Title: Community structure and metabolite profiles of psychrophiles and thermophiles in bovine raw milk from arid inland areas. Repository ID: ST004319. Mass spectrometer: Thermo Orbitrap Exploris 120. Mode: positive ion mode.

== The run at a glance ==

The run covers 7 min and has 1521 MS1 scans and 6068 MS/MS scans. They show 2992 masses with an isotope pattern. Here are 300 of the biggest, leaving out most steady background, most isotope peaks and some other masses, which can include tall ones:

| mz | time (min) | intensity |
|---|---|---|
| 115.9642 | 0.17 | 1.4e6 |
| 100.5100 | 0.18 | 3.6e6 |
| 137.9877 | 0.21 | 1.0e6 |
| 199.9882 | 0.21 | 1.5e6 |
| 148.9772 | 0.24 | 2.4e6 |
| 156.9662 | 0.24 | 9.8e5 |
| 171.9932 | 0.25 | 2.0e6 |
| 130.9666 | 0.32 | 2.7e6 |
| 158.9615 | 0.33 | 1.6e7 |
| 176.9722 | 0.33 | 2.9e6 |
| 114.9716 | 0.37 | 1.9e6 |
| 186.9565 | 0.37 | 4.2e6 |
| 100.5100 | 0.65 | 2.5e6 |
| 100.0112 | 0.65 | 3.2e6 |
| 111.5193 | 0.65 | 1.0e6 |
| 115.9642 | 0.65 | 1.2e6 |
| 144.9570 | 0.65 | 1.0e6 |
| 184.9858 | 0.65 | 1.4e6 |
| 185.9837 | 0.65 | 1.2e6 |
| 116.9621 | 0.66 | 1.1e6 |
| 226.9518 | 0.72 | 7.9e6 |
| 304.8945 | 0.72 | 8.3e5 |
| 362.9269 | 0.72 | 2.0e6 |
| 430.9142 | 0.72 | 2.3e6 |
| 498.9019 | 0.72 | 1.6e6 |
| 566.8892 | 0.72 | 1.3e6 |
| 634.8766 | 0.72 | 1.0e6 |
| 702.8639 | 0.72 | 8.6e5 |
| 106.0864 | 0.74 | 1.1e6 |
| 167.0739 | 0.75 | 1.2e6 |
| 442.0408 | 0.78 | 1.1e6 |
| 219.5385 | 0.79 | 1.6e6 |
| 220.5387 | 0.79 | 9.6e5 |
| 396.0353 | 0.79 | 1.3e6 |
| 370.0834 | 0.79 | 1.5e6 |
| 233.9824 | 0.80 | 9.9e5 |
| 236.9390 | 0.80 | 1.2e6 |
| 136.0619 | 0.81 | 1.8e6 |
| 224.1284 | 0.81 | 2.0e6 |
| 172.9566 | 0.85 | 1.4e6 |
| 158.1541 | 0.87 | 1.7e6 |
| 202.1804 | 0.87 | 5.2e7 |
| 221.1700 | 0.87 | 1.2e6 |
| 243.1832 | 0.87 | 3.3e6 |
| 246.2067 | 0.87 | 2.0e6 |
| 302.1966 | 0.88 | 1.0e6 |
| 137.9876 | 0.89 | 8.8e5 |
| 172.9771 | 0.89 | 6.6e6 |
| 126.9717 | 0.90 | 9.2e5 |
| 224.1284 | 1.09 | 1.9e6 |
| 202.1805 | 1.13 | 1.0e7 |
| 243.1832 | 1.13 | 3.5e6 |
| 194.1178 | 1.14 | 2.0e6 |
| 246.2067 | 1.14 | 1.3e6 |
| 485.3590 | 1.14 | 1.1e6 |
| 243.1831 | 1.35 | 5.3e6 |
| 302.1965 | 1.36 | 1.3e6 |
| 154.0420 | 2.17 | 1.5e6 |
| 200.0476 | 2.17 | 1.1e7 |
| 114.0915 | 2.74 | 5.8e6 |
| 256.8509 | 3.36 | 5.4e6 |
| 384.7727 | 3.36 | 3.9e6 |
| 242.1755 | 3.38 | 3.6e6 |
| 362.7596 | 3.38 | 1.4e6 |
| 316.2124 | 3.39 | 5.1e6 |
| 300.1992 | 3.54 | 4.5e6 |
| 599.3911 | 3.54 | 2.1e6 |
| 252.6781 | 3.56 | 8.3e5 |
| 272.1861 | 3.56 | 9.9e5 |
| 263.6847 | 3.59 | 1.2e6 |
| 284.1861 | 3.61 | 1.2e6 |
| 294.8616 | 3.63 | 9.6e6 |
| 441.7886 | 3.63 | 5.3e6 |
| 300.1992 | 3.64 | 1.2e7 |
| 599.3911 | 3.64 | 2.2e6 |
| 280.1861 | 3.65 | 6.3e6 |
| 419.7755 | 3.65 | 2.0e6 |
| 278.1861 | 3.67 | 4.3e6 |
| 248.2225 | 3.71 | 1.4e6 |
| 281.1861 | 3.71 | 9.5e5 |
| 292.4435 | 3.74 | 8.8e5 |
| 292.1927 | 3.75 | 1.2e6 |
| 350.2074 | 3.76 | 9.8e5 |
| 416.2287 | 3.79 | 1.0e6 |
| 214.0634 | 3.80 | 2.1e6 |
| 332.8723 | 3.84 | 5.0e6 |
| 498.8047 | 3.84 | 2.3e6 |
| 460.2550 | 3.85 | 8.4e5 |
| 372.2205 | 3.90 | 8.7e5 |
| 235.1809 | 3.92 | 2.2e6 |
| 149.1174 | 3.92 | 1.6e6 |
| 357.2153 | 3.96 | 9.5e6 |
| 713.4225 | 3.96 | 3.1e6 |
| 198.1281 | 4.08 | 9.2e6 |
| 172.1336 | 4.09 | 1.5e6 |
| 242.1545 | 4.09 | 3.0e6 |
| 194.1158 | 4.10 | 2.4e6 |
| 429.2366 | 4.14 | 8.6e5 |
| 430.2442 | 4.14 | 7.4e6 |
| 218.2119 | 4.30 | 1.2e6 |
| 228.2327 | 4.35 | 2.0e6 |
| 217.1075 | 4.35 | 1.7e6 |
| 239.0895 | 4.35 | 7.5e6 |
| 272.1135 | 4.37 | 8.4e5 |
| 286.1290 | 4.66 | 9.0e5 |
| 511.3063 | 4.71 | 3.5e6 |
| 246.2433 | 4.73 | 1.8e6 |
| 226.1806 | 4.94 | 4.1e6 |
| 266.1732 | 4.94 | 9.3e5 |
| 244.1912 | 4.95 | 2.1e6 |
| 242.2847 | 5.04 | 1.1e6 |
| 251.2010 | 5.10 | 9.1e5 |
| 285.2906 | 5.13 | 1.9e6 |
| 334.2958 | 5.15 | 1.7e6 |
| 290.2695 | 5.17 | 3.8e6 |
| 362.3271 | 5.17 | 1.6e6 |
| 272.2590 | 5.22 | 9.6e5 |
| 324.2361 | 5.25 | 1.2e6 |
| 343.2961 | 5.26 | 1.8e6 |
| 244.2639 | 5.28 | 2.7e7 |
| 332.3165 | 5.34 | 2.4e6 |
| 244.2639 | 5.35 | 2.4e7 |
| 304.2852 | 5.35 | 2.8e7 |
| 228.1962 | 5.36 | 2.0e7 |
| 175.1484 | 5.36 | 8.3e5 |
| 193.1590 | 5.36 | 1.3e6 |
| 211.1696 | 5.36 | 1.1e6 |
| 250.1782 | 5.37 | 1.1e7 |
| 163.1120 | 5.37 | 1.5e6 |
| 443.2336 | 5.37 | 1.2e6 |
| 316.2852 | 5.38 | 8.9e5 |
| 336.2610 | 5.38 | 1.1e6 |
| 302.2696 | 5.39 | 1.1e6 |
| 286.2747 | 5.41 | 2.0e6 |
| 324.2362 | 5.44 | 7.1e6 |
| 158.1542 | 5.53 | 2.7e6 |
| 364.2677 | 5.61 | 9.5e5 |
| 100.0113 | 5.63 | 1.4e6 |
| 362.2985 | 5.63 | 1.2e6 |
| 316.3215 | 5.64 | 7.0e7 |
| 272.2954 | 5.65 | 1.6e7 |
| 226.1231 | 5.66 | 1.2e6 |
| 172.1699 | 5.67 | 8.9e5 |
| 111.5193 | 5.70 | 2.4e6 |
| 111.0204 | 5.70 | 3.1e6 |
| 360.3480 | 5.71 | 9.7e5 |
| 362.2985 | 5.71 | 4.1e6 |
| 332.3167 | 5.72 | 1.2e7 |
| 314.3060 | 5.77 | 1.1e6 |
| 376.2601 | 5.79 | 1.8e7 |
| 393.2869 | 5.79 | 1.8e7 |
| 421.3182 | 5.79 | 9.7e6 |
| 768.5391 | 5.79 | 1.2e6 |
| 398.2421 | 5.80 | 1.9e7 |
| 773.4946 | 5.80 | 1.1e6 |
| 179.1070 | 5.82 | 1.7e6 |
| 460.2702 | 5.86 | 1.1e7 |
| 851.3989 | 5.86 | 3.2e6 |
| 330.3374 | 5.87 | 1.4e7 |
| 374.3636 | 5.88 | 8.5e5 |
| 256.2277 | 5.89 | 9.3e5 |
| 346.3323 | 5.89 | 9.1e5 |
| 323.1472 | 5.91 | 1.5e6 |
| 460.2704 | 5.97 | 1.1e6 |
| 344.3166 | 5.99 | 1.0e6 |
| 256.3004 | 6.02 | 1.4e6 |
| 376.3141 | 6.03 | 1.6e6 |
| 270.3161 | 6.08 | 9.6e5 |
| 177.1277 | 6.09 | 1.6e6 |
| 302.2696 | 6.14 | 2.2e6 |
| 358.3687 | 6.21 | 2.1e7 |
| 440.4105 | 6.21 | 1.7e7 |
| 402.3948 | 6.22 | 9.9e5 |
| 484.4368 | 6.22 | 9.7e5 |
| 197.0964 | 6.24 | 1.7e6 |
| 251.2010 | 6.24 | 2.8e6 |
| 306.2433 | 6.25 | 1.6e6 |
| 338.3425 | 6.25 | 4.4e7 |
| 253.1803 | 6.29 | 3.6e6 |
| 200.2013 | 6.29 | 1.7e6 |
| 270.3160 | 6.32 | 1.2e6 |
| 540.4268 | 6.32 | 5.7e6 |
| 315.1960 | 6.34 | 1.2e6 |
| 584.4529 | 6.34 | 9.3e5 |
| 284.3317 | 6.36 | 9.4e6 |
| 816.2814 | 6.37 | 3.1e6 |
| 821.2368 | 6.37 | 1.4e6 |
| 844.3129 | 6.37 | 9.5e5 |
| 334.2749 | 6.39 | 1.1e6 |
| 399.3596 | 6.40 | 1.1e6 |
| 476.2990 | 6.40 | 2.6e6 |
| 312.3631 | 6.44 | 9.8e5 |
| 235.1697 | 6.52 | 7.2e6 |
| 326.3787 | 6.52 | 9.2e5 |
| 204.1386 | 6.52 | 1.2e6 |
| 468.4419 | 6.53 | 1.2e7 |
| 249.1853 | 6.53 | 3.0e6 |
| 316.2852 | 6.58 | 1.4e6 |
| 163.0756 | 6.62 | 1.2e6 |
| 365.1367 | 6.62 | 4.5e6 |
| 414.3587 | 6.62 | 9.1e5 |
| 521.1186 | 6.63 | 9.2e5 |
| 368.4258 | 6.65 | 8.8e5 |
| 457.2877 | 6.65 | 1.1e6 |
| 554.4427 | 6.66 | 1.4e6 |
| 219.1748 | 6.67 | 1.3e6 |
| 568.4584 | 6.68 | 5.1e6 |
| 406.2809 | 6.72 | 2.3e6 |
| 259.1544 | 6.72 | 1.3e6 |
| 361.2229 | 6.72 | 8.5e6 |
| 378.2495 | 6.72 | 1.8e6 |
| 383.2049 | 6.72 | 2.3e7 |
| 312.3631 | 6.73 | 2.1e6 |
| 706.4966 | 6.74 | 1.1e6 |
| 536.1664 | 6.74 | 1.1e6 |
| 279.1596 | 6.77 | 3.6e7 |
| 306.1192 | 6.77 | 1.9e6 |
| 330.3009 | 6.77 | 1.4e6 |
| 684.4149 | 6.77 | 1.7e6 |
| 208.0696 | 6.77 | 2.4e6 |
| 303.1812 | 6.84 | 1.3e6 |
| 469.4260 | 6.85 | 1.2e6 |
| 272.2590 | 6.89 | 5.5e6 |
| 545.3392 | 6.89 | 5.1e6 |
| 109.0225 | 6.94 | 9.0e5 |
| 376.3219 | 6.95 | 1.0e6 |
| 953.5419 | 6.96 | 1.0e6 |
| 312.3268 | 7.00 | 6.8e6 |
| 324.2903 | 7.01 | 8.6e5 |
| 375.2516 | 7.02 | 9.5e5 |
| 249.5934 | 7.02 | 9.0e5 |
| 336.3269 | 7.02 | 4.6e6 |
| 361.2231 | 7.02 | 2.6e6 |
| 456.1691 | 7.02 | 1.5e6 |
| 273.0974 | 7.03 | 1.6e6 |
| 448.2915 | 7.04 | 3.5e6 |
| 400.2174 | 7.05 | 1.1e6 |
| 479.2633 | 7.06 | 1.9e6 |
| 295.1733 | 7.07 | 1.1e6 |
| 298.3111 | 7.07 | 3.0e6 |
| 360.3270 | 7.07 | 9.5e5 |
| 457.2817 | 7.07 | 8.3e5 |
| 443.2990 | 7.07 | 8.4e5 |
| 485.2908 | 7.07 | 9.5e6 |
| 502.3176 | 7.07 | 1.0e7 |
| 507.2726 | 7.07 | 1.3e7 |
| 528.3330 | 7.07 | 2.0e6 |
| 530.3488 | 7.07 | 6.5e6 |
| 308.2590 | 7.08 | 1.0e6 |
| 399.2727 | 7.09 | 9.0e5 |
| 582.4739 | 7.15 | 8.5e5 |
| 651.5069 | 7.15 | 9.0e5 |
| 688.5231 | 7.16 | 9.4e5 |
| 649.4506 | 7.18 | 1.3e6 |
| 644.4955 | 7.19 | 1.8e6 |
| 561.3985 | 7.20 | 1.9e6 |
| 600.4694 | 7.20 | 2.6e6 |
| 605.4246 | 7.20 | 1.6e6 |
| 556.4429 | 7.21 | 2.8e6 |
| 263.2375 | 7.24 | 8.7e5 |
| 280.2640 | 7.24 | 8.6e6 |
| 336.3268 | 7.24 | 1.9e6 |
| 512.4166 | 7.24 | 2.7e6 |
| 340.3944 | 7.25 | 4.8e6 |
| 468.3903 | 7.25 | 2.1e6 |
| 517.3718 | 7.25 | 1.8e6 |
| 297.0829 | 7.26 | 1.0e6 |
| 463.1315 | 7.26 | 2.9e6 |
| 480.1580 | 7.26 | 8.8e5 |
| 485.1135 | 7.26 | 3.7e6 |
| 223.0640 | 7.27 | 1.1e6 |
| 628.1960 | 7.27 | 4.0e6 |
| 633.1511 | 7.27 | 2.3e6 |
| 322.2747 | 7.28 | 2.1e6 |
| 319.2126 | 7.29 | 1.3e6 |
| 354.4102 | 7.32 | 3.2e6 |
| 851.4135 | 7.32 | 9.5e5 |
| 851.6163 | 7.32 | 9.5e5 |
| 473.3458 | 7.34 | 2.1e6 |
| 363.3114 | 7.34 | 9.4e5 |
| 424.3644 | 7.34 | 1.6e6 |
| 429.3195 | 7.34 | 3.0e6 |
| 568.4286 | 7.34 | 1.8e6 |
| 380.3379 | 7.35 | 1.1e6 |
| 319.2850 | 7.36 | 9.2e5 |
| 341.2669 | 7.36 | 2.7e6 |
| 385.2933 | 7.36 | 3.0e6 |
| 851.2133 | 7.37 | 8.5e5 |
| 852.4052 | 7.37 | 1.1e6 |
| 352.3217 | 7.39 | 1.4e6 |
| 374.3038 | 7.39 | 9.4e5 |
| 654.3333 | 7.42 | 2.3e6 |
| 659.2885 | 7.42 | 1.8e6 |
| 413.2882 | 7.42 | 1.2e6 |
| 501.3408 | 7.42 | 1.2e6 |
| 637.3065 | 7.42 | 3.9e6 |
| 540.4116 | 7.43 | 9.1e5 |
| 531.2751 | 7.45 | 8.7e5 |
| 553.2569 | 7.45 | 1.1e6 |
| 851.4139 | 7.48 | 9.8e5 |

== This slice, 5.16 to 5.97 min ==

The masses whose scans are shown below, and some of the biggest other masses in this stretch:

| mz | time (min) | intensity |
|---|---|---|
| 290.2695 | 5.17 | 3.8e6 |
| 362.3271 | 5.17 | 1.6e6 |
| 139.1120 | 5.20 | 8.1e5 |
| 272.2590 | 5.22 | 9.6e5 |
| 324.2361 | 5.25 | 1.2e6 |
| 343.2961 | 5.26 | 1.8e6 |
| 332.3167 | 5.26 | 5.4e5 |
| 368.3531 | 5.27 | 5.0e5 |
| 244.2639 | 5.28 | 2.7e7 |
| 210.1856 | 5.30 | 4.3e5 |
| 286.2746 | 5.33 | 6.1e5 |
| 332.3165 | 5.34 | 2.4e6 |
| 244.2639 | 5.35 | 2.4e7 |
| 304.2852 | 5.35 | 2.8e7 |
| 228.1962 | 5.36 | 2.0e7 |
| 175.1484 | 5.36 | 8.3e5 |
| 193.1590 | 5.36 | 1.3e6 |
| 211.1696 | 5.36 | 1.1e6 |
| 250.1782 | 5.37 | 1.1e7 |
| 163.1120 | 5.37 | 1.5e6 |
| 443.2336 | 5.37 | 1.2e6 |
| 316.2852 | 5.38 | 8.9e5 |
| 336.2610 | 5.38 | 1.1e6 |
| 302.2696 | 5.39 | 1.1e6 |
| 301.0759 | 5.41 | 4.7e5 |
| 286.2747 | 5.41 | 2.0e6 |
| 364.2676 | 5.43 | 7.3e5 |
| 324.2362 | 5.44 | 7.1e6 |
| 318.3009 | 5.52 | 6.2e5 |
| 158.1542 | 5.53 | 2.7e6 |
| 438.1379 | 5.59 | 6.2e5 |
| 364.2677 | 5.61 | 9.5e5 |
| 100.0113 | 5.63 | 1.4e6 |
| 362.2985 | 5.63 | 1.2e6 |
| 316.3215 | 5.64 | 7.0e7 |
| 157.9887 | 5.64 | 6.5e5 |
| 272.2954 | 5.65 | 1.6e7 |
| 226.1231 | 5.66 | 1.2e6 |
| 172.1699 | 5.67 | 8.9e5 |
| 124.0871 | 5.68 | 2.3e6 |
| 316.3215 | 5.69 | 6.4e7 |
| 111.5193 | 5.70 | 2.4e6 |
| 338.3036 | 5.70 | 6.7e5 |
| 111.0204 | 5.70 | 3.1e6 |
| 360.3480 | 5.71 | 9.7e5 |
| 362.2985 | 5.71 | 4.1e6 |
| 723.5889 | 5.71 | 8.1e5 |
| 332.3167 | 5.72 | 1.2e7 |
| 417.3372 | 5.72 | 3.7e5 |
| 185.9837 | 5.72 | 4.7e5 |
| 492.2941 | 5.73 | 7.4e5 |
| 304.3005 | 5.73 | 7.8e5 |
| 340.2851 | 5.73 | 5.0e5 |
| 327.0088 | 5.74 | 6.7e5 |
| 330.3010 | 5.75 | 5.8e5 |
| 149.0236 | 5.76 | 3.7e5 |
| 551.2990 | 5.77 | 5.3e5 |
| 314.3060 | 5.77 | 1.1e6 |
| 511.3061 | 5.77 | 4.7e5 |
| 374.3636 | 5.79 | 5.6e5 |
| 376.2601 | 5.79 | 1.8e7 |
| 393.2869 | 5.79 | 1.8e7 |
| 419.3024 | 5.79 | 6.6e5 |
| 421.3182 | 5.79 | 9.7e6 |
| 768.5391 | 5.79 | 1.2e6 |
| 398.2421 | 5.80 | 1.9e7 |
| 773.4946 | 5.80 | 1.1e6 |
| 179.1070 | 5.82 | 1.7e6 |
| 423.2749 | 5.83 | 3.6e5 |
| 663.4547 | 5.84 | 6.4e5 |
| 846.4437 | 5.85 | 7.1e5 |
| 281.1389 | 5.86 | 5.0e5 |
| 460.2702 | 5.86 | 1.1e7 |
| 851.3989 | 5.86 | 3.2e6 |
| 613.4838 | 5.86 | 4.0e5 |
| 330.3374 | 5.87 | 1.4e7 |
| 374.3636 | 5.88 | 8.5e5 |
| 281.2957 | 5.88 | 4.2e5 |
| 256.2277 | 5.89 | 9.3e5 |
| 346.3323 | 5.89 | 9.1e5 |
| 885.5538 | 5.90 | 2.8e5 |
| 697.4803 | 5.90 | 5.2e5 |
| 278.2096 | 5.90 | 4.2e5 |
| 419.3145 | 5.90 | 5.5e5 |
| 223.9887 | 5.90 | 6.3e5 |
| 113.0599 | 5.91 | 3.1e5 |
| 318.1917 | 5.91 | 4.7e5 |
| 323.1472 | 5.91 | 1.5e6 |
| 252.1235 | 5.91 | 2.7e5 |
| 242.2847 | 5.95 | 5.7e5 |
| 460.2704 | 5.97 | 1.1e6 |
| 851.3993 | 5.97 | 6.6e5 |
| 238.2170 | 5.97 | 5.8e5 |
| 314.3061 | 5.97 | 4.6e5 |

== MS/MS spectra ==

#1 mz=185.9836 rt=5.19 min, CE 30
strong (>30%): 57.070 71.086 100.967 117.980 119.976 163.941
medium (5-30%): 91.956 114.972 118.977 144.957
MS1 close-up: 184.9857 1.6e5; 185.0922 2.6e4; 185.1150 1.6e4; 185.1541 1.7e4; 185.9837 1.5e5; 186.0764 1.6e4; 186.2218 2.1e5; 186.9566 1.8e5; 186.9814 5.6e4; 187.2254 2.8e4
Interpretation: Likely inorganic or metal-containing ion. (p = 0.80) The spectrum may be mixed.

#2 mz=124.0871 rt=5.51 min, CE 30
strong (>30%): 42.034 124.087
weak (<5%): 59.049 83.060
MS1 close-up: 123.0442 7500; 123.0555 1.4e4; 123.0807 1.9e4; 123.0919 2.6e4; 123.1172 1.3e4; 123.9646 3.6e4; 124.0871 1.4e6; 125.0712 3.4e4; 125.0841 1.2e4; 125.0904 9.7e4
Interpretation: C6H10N3+; most likely C6H9N3 as [M+H]+. No structure assigned. (p = 0.92).
Assigned peaks: 124.087 C6H10N3+ precursor; 83.060 C4H7N2+ loss of C2H3N; 42.034 C2H4N+ loss of C4H6N2
Structure candidates for C6H9N3 [M+H]+, most likely first: 2,4,6-trimethyl-1,3,5-triazine, Cc1nc(C)nc(C)n1, p=0.43; 3,3'-Iminobispropanenitrile, N#CCCNCCC#N, p=0.10; 2,5-dimethylpyrimidin-4-amine, Cc1ncc(C)c(N)n1, p=0.03; other, p=0.44

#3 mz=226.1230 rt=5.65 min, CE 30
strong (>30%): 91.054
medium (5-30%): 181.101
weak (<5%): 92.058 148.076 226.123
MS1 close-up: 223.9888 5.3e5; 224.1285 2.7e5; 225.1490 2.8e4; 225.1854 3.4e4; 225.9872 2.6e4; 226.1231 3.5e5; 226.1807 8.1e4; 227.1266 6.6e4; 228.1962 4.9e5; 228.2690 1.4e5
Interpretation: The ion is C15H16NO+. (p = 1.00).
Assigned peaks: 226.123 C15H16NO+ precursor; 181.101 C14H13+ loss of CH3NO; 91.054 C7H7+ loss of C8H9NO

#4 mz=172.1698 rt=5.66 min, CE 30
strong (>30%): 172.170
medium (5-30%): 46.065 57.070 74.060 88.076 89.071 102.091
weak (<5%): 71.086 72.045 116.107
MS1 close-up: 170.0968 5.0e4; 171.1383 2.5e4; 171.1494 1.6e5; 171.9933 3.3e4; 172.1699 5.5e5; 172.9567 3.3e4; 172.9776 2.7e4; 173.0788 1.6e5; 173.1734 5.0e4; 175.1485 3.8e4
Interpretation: C10H22NO+; most likely C10H21NO as [M+H]+. No structure assigned. (p = 0.99).
Assigned peaks: 172.170 C10H22NO+ precursor; 116.107 C6H14NO+ loss of C4H8; 102.091 C5H12NO+ loss of C5H10; 88.076 C4H10NO+ loss of C6H12; 74.060 C3H8NO+ loss of C7H14; 72.045 C3H6NO+ loss of C7H16; 71.086 C5H11+ loss of C5H11NO; 57.070 C4H9+ loss of C6H13NO; 46.065 C2H8N+ loss of C8H14O
Structure candidates for C10H21NO [M+H]+, most likely first: Decanamide, CCCCCCCCCC(N)=O, p=0.35; other, p=0.65

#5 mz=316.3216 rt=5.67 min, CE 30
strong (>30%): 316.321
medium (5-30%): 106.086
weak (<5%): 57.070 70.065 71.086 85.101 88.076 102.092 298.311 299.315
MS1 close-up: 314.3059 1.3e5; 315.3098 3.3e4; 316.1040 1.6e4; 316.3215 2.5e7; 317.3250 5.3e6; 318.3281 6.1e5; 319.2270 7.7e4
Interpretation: The ion is C19H42NO2+. (p = 1.00).
Assigned peaks: 316.321 C19H42NO2+ precursor; 298.311 C19H40NO+ loss of H2O; 85.101 C6H13+; 71.086 C5H11+; 57.070 C4H9+

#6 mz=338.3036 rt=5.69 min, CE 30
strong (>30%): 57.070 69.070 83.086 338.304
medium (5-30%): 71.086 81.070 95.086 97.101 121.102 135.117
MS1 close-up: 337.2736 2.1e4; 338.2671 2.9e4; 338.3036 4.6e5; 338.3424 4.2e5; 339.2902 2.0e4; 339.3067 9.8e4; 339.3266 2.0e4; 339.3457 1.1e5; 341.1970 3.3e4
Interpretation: The ion is C19H41NNaO2+. Another ion of the same compound would help confirm this. (p = 0.98).
Assigned peaks: 338.304 C19H41NNaO2+ precursor; 135.117 C10H15+; 121.102 C9H13+; 97.101 C7H13+; 95.086 C7H11+; 83.086 C6H11+; 81.070 C6H9+; 71.086 C5H11+; 69.070 C5H9+; 57.070 C4H9+

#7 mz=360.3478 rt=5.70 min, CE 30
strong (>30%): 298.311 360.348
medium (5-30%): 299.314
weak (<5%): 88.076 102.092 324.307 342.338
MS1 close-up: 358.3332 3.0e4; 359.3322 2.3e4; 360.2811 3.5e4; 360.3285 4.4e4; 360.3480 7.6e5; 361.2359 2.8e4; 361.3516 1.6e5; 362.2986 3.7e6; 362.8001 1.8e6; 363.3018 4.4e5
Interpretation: C21H46NO3+; most likely C21H45NO3 as [M+H]+. No structure assigned. (p = 0.88).
Assigned peaks: 360.348 C21H46NO3+ precursor; 342.338 C21H44NO2+ loss of H2O; 298.311 C19H40NO+ loss of C2H6O2; 102.092 C5H12NO+; 88.076 C4H10NO+
Structure candidates for C21H45NO3 [M+H]+, most likely first: CCCCCCCCCCCCCCCN(CCO)CCOCCO (in silico), p=0.21; other, p=0.79

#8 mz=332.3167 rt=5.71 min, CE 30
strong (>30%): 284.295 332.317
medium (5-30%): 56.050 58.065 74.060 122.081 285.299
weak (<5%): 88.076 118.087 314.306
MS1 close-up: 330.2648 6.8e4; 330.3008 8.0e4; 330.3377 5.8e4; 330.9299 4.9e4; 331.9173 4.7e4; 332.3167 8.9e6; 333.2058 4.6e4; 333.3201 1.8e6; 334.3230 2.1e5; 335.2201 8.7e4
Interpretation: The ion is C19H42NO3+. (p = 0.97). Class: Organonitrogen compounds.
Assigned peaks: 332.317 C19H42NO3+ precursor; 314.306 C19H40NO2+ loss of H2O; 284.295 C18H38NO+ loss of CH4O2; 122.081 C4H12NO3+; 118.087 C5H12NO2+; 88.076 C4H10NO+; 74.060 C3H8NO+; 58.065 C3H8N+; 56.050 C3H6N+
Structure candidates for C19H42NO3 [M]+, most likely first: CCCCCCCCCCCCCCC[N+](O)(CCO)CCO (in silico), p=0.14; other, p=0.86

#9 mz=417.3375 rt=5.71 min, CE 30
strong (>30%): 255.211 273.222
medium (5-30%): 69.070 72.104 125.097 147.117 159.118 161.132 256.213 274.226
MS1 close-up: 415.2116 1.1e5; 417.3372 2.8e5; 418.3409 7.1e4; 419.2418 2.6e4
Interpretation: Level 3: C27H44O3 | [M+H]+ | Tigogenin or isomer | CC1CCC2(OC1)OC1CC3C4CCC5CC(O)CCC5(C)C4CCC3(C)C1C2C. Compound class: Lipids and lipid-like molecules / Prenol lipids.
Assigned peaks: 273.222 C19H29O+ loss of C8H16O2; 255.211 C19H27+ loss of C8H18O3; 161.132 C12H17+; 159.118 C12H15+; 147.117 C11H15+; 125.097 C8H13O+; 69.070 C5H9+

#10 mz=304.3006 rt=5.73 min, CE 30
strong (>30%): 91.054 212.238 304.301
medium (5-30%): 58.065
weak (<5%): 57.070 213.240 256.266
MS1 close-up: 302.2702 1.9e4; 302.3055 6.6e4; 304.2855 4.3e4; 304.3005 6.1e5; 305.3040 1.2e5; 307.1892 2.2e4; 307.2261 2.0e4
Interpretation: The ion is C21H38N+. (p = 1.00). Class: Benzene and substituted derivatives.
Assigned peaks: 304.301 C21H38N+ precursor; 212.238 C14H30N+ loss of C7H8; 91.054 C7H7+; 58.065 C3H8N+

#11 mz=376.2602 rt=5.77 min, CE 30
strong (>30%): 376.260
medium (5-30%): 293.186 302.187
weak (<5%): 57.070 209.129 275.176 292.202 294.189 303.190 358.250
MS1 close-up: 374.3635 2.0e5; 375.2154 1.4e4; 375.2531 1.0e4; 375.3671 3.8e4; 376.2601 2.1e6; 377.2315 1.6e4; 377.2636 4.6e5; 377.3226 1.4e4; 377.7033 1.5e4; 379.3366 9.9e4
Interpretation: The ion is C21H34N3O3+. (p = 0.93). Class: Benzene and substituted derivatives.
Assigned peaks: 376.260 C21H34N3O3+ precursor; 358.250 C21H32N3O2+ loss of H2O; 302.187 C17H24N3O2+ loss of C4H10O; 293.186 C16H25N2O3+ loss of C5H9N; 292.202 C16H26N3O2+ loss of C5H8O; 275.176 C16H23N2O2+ loss of C5H11NO; 209.129 C11H17N2O2+ loss of C10H17NO; 57.070 C4H9+

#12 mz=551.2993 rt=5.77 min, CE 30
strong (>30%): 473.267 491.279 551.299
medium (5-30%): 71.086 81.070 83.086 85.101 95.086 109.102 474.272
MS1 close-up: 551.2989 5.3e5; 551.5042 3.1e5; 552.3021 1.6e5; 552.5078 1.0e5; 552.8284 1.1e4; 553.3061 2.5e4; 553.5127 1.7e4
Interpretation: Tentative composition C31H44NaO7+. (p = 0.51).
Assigned peaks: 551.299 C31H44NaO7+ precursor; 491.279 C29H40NaO5+ loss of C2H4O2; 473.267 C29H38NaO4+ loss of C2H6O3; 109.102 C8H13+; 95.086 C7H11+; 85.101 C6H13+; 83.086 C6H11+; 81.070 C6H9+; 71.086 C5H11+

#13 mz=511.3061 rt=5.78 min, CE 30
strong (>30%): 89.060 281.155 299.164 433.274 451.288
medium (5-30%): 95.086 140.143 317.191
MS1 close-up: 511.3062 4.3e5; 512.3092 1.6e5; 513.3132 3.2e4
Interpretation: Tentative composition C31H43O6+. (p = 0.86).
Assigned peaks: 433.274 C29H37O3+ loss of C2H6O3; 317.191 C23H25O+ loss of C8H18O5; 299.164 C19H23O3+; 281.155 C19H21O2+; 95.086 C7H11+

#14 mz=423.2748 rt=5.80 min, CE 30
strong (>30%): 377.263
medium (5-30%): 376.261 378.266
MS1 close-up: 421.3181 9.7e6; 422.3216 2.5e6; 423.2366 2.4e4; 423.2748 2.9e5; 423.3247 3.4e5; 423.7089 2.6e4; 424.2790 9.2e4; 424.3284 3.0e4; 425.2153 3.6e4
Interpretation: Tentative composition C24H39O6+. The spectrum may be mixed.

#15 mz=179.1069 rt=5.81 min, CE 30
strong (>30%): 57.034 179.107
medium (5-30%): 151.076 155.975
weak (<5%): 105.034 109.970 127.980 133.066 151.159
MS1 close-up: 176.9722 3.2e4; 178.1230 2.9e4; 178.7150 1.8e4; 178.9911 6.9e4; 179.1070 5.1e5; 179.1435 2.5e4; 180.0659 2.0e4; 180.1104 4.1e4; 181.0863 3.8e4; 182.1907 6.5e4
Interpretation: C11H15O2+; most likely C11H14O2 as [M+H]+. No structure assigned. (p = 0.96).
Assigned peaks: 179.107 C11H15O2+ precursor; 151.076 C9H11O2+ loss of C2H4; 57.034 C3H5O+ loss of C8H10O
Structure candidates for C11H14O2 [M+H]+, most likely first: 1-(4-ethoxyphenyl)propan-1-one, CCOc1ccc(C(=O)CC)cc1, p=0.19; 5-phenylvaleric acid, O=C(O)CCCCc1ccccc1, p=0.05; other, p=0.76

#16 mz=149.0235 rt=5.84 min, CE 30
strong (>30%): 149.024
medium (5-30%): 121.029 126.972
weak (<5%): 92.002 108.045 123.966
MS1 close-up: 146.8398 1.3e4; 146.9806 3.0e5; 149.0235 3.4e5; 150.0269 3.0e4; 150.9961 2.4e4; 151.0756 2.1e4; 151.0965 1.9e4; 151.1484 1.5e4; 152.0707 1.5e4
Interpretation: The ion is C8H5O3+. May be an in-source fragment.

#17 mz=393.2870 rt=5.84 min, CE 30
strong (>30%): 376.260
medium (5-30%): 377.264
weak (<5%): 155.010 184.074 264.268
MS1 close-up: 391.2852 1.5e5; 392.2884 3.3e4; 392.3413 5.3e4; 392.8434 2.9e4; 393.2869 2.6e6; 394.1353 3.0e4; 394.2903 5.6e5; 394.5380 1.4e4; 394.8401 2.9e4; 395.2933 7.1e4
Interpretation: Comes out with scan 11, and together they fit one molecule, C21H33N3O3, as [M+H]+ there and [M+NH4]+ here. Tentatively CC(C)(C)C(=O)Nc1cc(NC(=O)C(C)(C)C)cc(NC(=O)C(C)(C)C)c1 (C21H33N3O3, [M+NH4]+). Another ion of the same compound would help confirm this. (p = 0.68).
Assigned peaks: 376.260 C21H34N3O3+ loss of NH3

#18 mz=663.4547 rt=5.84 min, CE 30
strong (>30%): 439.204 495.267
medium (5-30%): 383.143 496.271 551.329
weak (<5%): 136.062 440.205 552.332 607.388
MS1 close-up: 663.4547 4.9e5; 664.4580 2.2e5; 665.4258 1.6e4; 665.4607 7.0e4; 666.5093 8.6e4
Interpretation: Likely Tris(2,4-di-tert-butylphenyl)phosphate, CC(C)(C)c1ccc(OP(=O)(Oc2ccc(C(C)(C)C)cc2C(C)(C)C)Oc2ccc(C(C)(C)C)cc2C(C)(C)C)c(C(C)(C)C)c1 (C42H63O4P, [M+H]+). (p = 0.83). Class: Organic phosphoric acids and derivatives.
Assigned peaks: 551.329 C34H48O4P+ loss of C8H16; 495.267 C30H40O4P+ loss of C12H24; 439.204 C26H32O4P+; 383.143 C22H24O4P+
Structure candidates for C42H63O4P [M+H]+, most likely first: Tris(2,4-di-tert-butylphenyl)phosphate, CC(C)(C)c1ccc(OP(=O)(Oc2ccc(C(C)(C)C)cc2C(C)(C)C)Oc2ccc(C(C)(C)C)cc2C(C)(C)C)c(C(C)(C)C)c1, p=0.83; other, p=0.17

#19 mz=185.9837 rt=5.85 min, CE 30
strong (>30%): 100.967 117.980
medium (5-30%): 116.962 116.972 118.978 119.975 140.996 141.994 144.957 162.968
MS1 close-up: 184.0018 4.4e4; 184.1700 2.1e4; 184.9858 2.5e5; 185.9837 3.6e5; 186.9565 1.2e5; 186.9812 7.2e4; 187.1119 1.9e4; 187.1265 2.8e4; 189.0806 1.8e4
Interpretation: Likely inorganic or metal-containing ion. (p = 0.80)

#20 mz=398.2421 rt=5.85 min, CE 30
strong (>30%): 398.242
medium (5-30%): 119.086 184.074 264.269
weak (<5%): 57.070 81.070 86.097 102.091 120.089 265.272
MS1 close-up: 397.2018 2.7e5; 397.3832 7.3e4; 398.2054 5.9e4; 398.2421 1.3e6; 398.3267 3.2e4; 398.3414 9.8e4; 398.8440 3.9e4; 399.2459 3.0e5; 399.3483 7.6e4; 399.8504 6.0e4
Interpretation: Comes out with scan 17, and the two masses fit one molecule, C21H33N3O3, as [M+NH4]+ there and [M+Na]+ here. From this scan alone: Fragments with one fitting formula: 119.086 C9H11+, 102.091 C5H12NO+, 86.097 C5H12N+, 81.070 C6H9+, 57.070 C4H9+.

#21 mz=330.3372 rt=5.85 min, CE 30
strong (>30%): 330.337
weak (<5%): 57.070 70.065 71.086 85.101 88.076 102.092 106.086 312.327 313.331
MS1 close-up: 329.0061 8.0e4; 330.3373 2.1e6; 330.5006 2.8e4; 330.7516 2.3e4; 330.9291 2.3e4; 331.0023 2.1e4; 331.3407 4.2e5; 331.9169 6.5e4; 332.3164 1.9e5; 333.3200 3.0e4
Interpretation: The ion is C20H44NO2+. May be an in-source fragment. (p = 1.00).
Assigned peaks: 330.337 C20H44NO2+ precursor; 312.327 C20H42NO+ loss of H2O; 85.101 C6H13+; 71.086 C5H11+; 57.070 C4H9+

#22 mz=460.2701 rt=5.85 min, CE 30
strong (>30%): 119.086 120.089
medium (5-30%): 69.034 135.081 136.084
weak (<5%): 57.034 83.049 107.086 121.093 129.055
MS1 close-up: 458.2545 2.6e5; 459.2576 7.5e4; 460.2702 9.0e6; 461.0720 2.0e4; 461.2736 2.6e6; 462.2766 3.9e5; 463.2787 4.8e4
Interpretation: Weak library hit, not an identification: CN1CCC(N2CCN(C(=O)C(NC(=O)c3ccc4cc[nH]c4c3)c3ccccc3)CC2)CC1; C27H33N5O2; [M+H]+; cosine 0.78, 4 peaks. Fragments with one fitting formula: 135.081 C9H11O+, 119.086 C9H11+, 69.034 C4H5O+.

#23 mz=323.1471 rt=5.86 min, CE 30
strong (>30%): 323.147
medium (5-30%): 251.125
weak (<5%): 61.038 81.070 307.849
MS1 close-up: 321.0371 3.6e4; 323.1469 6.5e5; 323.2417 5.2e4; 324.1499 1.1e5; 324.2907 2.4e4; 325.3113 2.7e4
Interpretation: The ion is C15H24NaO6+. (p = 0.95).
Assigned peaks: 323.147 C15H24NaO6+ precursor; 251.125 C12H20NaO4+ loss of C3H4O2; 81.070 C6H9+
Structure candidates for C15H24O6 [M+Na]+, most likely first: 2-[2-(2-prop-2-enoyloxypropoxy)propoxy]propyl prop-2-enoate, C=CC(=O)OCC(C)OCC(C)OCC(C)OC(=O)C=C, p=0.28; other, p=0.72

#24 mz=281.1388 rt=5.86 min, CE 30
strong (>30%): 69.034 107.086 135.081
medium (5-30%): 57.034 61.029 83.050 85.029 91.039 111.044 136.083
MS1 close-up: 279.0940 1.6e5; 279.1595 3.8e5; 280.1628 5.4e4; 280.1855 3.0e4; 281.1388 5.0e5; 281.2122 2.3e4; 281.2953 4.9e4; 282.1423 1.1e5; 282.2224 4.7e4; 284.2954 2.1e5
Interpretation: The ion is C15H21O5+. (p = 1.00).
Assigned peaks: 135.081 C9H11O+ loss of C6H10O4; 111.044 C6H7O2+ loss of C9H14O3; 107.086 C8H11+ loss of C7H10O5; 91.039 C3H7O3+ loss of C12H14O2; 85.029 C4H5O2+ loss of C11H16O3; 83.050 C5H7O+ loss of C10H14O4; 69.034 C4H5O+; 61.029 C2H5O2+; 57.034 C3H5O+
Structure candidates for C15H22O6 [M+H-H2O]+, most likely first: Cc1ccc(C2OC(CO)C(O)C(C(O)CO)O2)cc1C, p=0.27; Cc1ccc(C2OCC(O)C(C(O)C(O)CO)O2)cc1C, p=0.09; Cc1ccc(C2OCC(O)C(C(O)C(O)CO)O2)c(C)c1, p=0.07; other, p=0.57

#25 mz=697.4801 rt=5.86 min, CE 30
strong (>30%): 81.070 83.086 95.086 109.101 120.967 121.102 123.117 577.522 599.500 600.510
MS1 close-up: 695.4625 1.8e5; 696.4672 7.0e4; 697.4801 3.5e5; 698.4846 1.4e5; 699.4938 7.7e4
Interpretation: The ion is C39H70O8P+. (p = 0.94). Class: Glycerophospholipids. This scan alone may not settle the call.
Assigned peaks: 577.522 C37H69O4+ loss of C2HO4P; 123.117 C9H15+; 121.102 C9H13+; 109.101 C8H13+; 95.086 C7H11+; 83.086 C6H11+; 81.070 C6H9+

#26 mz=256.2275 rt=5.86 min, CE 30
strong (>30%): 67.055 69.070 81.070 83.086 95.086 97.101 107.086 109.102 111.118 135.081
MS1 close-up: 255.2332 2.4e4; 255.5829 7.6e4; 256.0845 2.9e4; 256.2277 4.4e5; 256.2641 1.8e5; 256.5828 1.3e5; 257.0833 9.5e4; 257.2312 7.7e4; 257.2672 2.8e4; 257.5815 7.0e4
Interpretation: C15H30NO2+; most likely C15H26O2 as [M+NH4]+. No structure assigned. (p = 0.85).
Assigned peaks: 135.081 C9H11O+; 111.118 C8H15+ loss of C7H15NO2; 109.102 C8H13+ loss of C7H17NO2; 107.086 C8H11+; 97.101 C7H13+ loss of C8H17NO2; 95.086 C7H11+ loss of C8H19NO2; 83.086 C6H11+ loss of C9H19NO2; 81.070 C6H9+ loss of C9H21NO2; 69.070 C5H9+ loss of C10H21NO2; 67.055 C5H7+ loss of C10H23NO2

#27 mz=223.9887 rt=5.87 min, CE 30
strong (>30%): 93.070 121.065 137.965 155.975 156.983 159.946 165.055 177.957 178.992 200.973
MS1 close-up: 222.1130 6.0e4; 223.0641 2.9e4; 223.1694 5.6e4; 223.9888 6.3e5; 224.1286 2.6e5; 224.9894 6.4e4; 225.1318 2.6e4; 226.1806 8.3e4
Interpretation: Unassigned.

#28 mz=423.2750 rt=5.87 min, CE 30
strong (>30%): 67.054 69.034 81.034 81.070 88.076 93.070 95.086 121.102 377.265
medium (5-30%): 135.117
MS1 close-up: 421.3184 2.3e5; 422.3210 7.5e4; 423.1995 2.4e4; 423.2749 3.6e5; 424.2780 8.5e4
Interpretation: Tentative composition C24H39O6+. (p = 0.63).
Assigned peaks: 135.117 C10H15+; 121.102 C9H13+; 95.086 C7H11+; 93.070 C7H9+; 81.070 C6H9+; 81.034 C5H5O+; 69.034 C4H5O+; 67.054 C5H7+

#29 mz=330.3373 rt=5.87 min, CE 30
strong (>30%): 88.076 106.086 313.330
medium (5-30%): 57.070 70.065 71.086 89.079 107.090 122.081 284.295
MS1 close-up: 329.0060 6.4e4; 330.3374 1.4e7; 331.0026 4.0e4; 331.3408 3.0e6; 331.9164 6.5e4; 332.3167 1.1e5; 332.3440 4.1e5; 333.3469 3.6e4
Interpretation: The ion is C20H44NO2+. (p = 0.97). Class: Fatty Acyls. May be an in-source fragment.
Assigned peaks: 284.295 C18H38NO+ loss of C2H6O; 71.086 C5H11+; 57.070 C4H9+

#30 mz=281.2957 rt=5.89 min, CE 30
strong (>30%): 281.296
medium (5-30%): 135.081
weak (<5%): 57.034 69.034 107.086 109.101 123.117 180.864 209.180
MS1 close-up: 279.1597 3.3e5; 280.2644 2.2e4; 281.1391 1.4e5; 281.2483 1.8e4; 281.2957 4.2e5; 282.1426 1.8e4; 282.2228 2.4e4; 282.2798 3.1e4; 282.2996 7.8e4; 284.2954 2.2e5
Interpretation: Fragments with one fitting formula: 123.117 C9H15+, 109.101 C8H13+, 69.034 C4H5O+, 57.034 C3H5O+.

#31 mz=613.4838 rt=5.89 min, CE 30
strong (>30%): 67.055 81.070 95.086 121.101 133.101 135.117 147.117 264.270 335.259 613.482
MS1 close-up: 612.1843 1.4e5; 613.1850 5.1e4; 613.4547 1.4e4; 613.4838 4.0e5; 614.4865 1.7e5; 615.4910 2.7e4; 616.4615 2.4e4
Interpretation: Tentative composition C39H65O5+.
Assigned peaks: 613.482 C39H65O5+ precursor; 335.259 C21H35O3+; 147.117 C11H15+; 135.117 C10H15+; 133.101 C10H13+; 121.101 C9H13+; 95.086 C7H11+; 81.070 C6H9+; 67.055 C5H7+

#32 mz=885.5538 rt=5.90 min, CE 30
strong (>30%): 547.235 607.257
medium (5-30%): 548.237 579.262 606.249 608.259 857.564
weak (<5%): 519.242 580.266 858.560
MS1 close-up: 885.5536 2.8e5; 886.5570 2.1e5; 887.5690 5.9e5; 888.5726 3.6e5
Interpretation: Tentatively Pheophytin-b, C=Cc1c(C)c2cc3nc(c4c5[nH]c(cc6nc(cc1[nH]2)C(C=O)=C6CC)c(C)c5C(=O)C4C(=O)OC)C(CCC(=O)OCC=C(C)CCCC(C)CCCC(C)CCCC(C)C)C3C or a related isomer (C55H72N4O6, [M+H]+). (p = 0.65). Class: Tetrapyrroles and derivatives.
Assigned peaks: 607.257 C35H35N4O6+; 606.249 C35H34N4O6+•; 579.262 C34H35N4O5+; 547.235 C33H31N4O4+

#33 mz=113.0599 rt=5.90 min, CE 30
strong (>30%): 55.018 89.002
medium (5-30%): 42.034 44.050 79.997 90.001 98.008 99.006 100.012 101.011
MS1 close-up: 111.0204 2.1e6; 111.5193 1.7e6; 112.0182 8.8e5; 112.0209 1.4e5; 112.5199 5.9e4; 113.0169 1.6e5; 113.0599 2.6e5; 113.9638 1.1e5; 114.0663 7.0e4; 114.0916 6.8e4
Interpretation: Tentative composition C6H9O2+. May be an in-source fragment. Much of the strong signal is not assigned to this ion. The spectrum may be mixed.

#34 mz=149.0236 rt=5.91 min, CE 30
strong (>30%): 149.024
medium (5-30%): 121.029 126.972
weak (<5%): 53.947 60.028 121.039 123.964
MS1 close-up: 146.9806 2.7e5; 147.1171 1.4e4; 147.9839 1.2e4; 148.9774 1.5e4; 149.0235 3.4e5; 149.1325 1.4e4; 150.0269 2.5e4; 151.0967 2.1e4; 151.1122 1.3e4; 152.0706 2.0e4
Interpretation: Tentative composition C8H5O3+. May be an in-source fragment.

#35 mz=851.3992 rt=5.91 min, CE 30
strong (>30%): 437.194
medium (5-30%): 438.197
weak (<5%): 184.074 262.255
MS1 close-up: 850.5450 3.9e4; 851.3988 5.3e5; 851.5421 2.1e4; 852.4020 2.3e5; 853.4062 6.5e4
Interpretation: Tentative composition C48H60NaO12+. (p = 0.73).
Assigned peaks: 437.194 C24H30NaO6+

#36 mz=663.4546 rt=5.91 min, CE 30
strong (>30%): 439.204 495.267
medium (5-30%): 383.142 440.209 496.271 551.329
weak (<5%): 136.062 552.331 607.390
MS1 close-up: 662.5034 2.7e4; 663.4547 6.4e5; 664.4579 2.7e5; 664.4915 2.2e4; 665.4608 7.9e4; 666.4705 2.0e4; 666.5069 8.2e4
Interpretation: Likely Tris(2,4-di-tert-butylphenyl)phosphate, CC(C)(C)c1ccc(OP(=O)(Oc2ccc(C(C)(C)C)cc2C(C)(C)C)Oc2ccc(C(C)(C)C)cc2C(C)(C)C)c(C(C)(C)C)c1 (C42H63O4P, [M+H]+). (p = 0.83). Class: Organic phosphoric acids and derivatives.
Assigned peaks: 551.329 C34H48O4P+ loss of C8H16; 495.267 C30H40O4P+ loss of C12H24; 439.204 C26H32O4P+; 383.142 C22H24O4P+
Structure candidates for C42H63O4P [M+H]+, most likely first: Tris(2,4-di-tert-butylphenyl)phosphate, CC(C)(C)c1ccc(OP(=O)(Oc2ccc(C(C)(C)C)cc2C(C)(C)C)Oc2ccc(C(C)(C)C)cc2C(C)(C)C)c(C(C)(C)C)c1, p=0.83; other, p=0.17

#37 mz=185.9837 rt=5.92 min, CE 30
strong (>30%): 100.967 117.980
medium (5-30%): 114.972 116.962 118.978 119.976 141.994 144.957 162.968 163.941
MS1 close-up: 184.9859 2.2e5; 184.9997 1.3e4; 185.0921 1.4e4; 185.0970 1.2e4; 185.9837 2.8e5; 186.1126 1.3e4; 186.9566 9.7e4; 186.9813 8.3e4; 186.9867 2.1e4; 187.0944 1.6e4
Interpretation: Likely inorganic or metal-containing ion. (p = 0.80)

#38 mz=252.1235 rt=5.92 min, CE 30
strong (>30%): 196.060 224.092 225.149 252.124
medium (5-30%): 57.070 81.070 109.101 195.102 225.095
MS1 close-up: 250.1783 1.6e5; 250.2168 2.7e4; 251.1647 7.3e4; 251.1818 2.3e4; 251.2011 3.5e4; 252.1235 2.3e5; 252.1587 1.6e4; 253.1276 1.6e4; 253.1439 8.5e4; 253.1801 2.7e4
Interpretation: Tentatively CCOC(=O)c1cc(C(=O)OCC)c(C)nc1C (C13H17NO4, [M+H]+). (p = 0.70). Class: Pyridines and derivatives.
Assigned peaks: 252.124 C13H18NO4+ precursor; 224.092 C11H14NO4+ loss of C2H4; 196.060 C9H10NO4+ loss of C4H8; 195.102 C11H15O3+ loss of C2H3NO; 109.101 C8H13+ loss of C5H5NO4; 81.070 C6H9+ loss of C7H9NO4; 57.070 C4H9+ loss of C9H9NO4
Structure candidates for C13H17NO4 [M+H]+, most likely first: CCOC(=O)c1cc(C(=O)OCC)c(C)nc1C, p=0.70; diethyl 2-ethylpyridine-3,5-dicarboxylate, CCOC(=O)c1cnc(CC)c(C(=O)OCC)c1, p=0.08; other, p=0.22

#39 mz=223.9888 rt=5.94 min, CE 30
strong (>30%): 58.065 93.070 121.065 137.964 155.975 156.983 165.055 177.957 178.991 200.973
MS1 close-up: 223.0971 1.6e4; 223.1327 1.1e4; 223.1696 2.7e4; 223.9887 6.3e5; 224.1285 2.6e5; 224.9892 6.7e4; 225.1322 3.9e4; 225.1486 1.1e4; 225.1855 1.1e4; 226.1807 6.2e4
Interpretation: Likely inorganic or metal-containing ion. This scan alone may not settle the call. (p = 0.78)

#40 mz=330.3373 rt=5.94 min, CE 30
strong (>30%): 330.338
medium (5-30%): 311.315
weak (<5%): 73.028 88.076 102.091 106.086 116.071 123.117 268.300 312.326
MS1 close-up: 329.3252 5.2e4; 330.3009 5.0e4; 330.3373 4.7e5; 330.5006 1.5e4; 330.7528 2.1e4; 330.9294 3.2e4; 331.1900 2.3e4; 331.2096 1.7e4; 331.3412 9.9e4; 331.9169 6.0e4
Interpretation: The ion is C20H44NO2+. (p = 0.97).
Assigned peaks: 330.338 C20H44NO2+ precursor; 312.326 C20H42NO+ loss of H2O; 268.300 C18H38N+ loss of C2H6O2; 123.117 C9H15+; 73.028 C3H5O2+

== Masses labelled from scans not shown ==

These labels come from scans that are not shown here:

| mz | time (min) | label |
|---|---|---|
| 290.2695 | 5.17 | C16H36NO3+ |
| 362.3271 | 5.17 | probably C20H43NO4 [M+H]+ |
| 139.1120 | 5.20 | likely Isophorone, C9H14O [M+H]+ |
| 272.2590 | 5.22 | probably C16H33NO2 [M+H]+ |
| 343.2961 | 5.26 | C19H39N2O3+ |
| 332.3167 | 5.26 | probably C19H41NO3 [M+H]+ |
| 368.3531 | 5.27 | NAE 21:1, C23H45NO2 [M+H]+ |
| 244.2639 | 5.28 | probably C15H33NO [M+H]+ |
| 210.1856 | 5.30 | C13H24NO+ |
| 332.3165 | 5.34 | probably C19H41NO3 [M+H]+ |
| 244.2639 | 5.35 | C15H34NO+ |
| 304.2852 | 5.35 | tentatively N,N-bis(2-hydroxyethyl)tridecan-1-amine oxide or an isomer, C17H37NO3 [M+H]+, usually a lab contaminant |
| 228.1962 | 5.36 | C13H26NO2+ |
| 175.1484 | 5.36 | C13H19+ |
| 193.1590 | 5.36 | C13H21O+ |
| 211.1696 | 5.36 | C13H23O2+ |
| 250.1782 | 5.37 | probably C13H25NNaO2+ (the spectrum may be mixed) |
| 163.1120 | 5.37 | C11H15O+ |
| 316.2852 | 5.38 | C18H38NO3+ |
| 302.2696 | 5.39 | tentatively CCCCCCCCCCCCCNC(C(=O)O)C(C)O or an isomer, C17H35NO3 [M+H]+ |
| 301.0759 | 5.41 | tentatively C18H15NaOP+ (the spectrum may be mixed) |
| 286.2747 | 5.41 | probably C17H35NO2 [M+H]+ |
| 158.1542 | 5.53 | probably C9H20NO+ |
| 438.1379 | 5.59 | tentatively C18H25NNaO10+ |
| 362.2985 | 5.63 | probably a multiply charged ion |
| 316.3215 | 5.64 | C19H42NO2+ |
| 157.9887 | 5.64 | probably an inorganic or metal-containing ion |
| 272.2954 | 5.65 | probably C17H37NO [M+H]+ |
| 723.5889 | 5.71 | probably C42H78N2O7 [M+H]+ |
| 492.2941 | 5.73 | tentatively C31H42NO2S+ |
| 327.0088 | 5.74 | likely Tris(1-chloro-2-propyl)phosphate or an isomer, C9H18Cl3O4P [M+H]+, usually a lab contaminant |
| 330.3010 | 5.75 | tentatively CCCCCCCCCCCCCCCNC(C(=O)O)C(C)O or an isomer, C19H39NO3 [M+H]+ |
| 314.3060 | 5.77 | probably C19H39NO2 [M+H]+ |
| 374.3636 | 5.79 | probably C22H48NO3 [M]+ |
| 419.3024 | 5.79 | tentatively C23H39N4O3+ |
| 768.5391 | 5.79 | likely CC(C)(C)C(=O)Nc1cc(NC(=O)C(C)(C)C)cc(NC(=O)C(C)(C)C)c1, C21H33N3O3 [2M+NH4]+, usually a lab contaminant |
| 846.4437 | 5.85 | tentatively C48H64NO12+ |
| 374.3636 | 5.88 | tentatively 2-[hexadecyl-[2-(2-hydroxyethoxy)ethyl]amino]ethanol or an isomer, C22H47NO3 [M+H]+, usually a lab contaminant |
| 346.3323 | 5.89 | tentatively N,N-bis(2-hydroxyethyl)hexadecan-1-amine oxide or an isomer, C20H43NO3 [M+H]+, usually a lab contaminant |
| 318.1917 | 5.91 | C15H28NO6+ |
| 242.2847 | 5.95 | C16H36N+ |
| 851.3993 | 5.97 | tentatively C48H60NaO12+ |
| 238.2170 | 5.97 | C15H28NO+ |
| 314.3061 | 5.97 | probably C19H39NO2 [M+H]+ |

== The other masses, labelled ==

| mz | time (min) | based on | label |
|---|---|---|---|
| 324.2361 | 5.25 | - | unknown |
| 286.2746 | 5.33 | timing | probably [M+H-H2O]+ of the molecule that gives 304.2852 (C17H37NO3), usually a lab contaminant |
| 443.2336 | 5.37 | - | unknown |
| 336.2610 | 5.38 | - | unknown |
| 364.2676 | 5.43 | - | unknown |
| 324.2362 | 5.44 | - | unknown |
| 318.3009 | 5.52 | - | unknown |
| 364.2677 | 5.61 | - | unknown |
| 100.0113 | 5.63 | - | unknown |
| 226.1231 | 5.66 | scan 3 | C15H16NO+ |
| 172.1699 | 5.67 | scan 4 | probably C10H21NO [M+H]+ |
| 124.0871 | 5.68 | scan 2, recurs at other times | probably C6H9N3 [M+H]+ (perhaps background, or a peak's tail) |
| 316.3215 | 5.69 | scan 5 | C19H42NO2+ |
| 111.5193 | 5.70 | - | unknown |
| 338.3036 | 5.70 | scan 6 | probably C19H41NNaO2+ |
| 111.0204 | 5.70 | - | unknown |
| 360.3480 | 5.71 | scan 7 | probably C21H45NO3 [M+H]+ |
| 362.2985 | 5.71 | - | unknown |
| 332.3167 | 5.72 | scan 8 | C19H42NO3+ |
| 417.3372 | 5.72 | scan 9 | tentatively Tigogenin or an isomer, C27H44O3 [M+H]+ |
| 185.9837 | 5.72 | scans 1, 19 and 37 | probably an inorganic or metal-containing ion |
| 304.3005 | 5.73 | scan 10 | C21H38N+ |
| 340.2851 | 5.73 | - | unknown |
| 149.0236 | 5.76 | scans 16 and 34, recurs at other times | probably C8H5O3+ (perhaps background, or a peak's tail) |
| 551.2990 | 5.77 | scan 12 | tentatively C31H44NaO7+ |
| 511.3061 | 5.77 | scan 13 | tentatively C31H43O6+ |
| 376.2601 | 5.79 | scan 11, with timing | probably [M+H]+ of the molecule that gives 768.5391 (C21H33N3O3), usually a lab contaminant |
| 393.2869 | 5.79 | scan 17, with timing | probably [M+NH4]+ of the molecule that gives 768.5391 (C21H33N3O3), usually a lab contaminant |
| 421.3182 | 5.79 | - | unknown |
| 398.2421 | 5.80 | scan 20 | unknown |
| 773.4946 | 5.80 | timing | probably [2M+Na]+ of the molecule that gives 768.5391 (C21H33N3O3), usually a lab contaminant |
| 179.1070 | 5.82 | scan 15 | probably C11H14O2 [M+H]+ |
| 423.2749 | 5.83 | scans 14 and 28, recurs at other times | tentatively C24H39O6+ (the spectrum may be mixed) (perhaps background, or a peak's tail) |
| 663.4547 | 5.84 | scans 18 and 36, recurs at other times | likely Tris(2,4-di-tert-butylphenyl)phosphate, C42H63O4P [M+H]+, usually a lab contaminant (perhaps background, or a peak's tail) |
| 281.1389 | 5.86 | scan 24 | C15H21O5+ |
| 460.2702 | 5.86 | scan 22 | unknown |
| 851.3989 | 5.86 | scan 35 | tentatively C48H60NaO12+ |
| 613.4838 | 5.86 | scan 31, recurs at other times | tentatively C39H65O5+ (perhaps background, or a peak's tail) |
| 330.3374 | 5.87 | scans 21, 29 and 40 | C20H44NO2+ |
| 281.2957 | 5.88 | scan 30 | unknown |
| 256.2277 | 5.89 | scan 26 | probably C15H26O2 [M+NH4]+ |
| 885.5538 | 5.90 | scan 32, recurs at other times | tentatively Pheophytin-b or an isomer, C55H72N4O6 [M+H]+ (perhaps background, or a peak's tail) |
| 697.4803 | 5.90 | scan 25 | probably C39H70O8P+ |
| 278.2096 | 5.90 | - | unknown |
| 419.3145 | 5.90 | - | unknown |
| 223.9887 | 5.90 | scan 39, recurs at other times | probably an inorganic or metal-containing ion (perhaps background, or a peak's tail) |
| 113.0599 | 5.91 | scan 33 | tentatively C6H9O2+ (the spectrum may be mixed) |
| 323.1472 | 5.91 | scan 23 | C15H24NaO6+ |
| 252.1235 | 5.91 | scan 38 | tentatively CCOC(=O)c1cc(C(=O)OCC)c(C)nc1C, C13H17NO4 [M+H]+ |
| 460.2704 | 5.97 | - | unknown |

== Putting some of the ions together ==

- At 5.35 min, 2 masses probably come from one molecule, tentatively N,N-bis(2-hydroxyethyl)tridecan-1-amine oxide or an isomer (C17H37NO3), usually a lab contaminant: 304.2852 [M+H]+ and 286.2746 [M+H-H2O]+.
- At 5.79 min, 4 masses probably come from one molecule, likely CC(C)(C)C(=O)Nc1cc(NC(=O)C(C)(C)C)cc(NC(=O)C(C)(C)C)c1 (C21H33N3O3), usually a lab contaminant: 768.5391 [2M+NH4]+, 376.2601 [M+H]+, 393.2869 [M+NH4]+ and 773.4946 [2M+Na]+.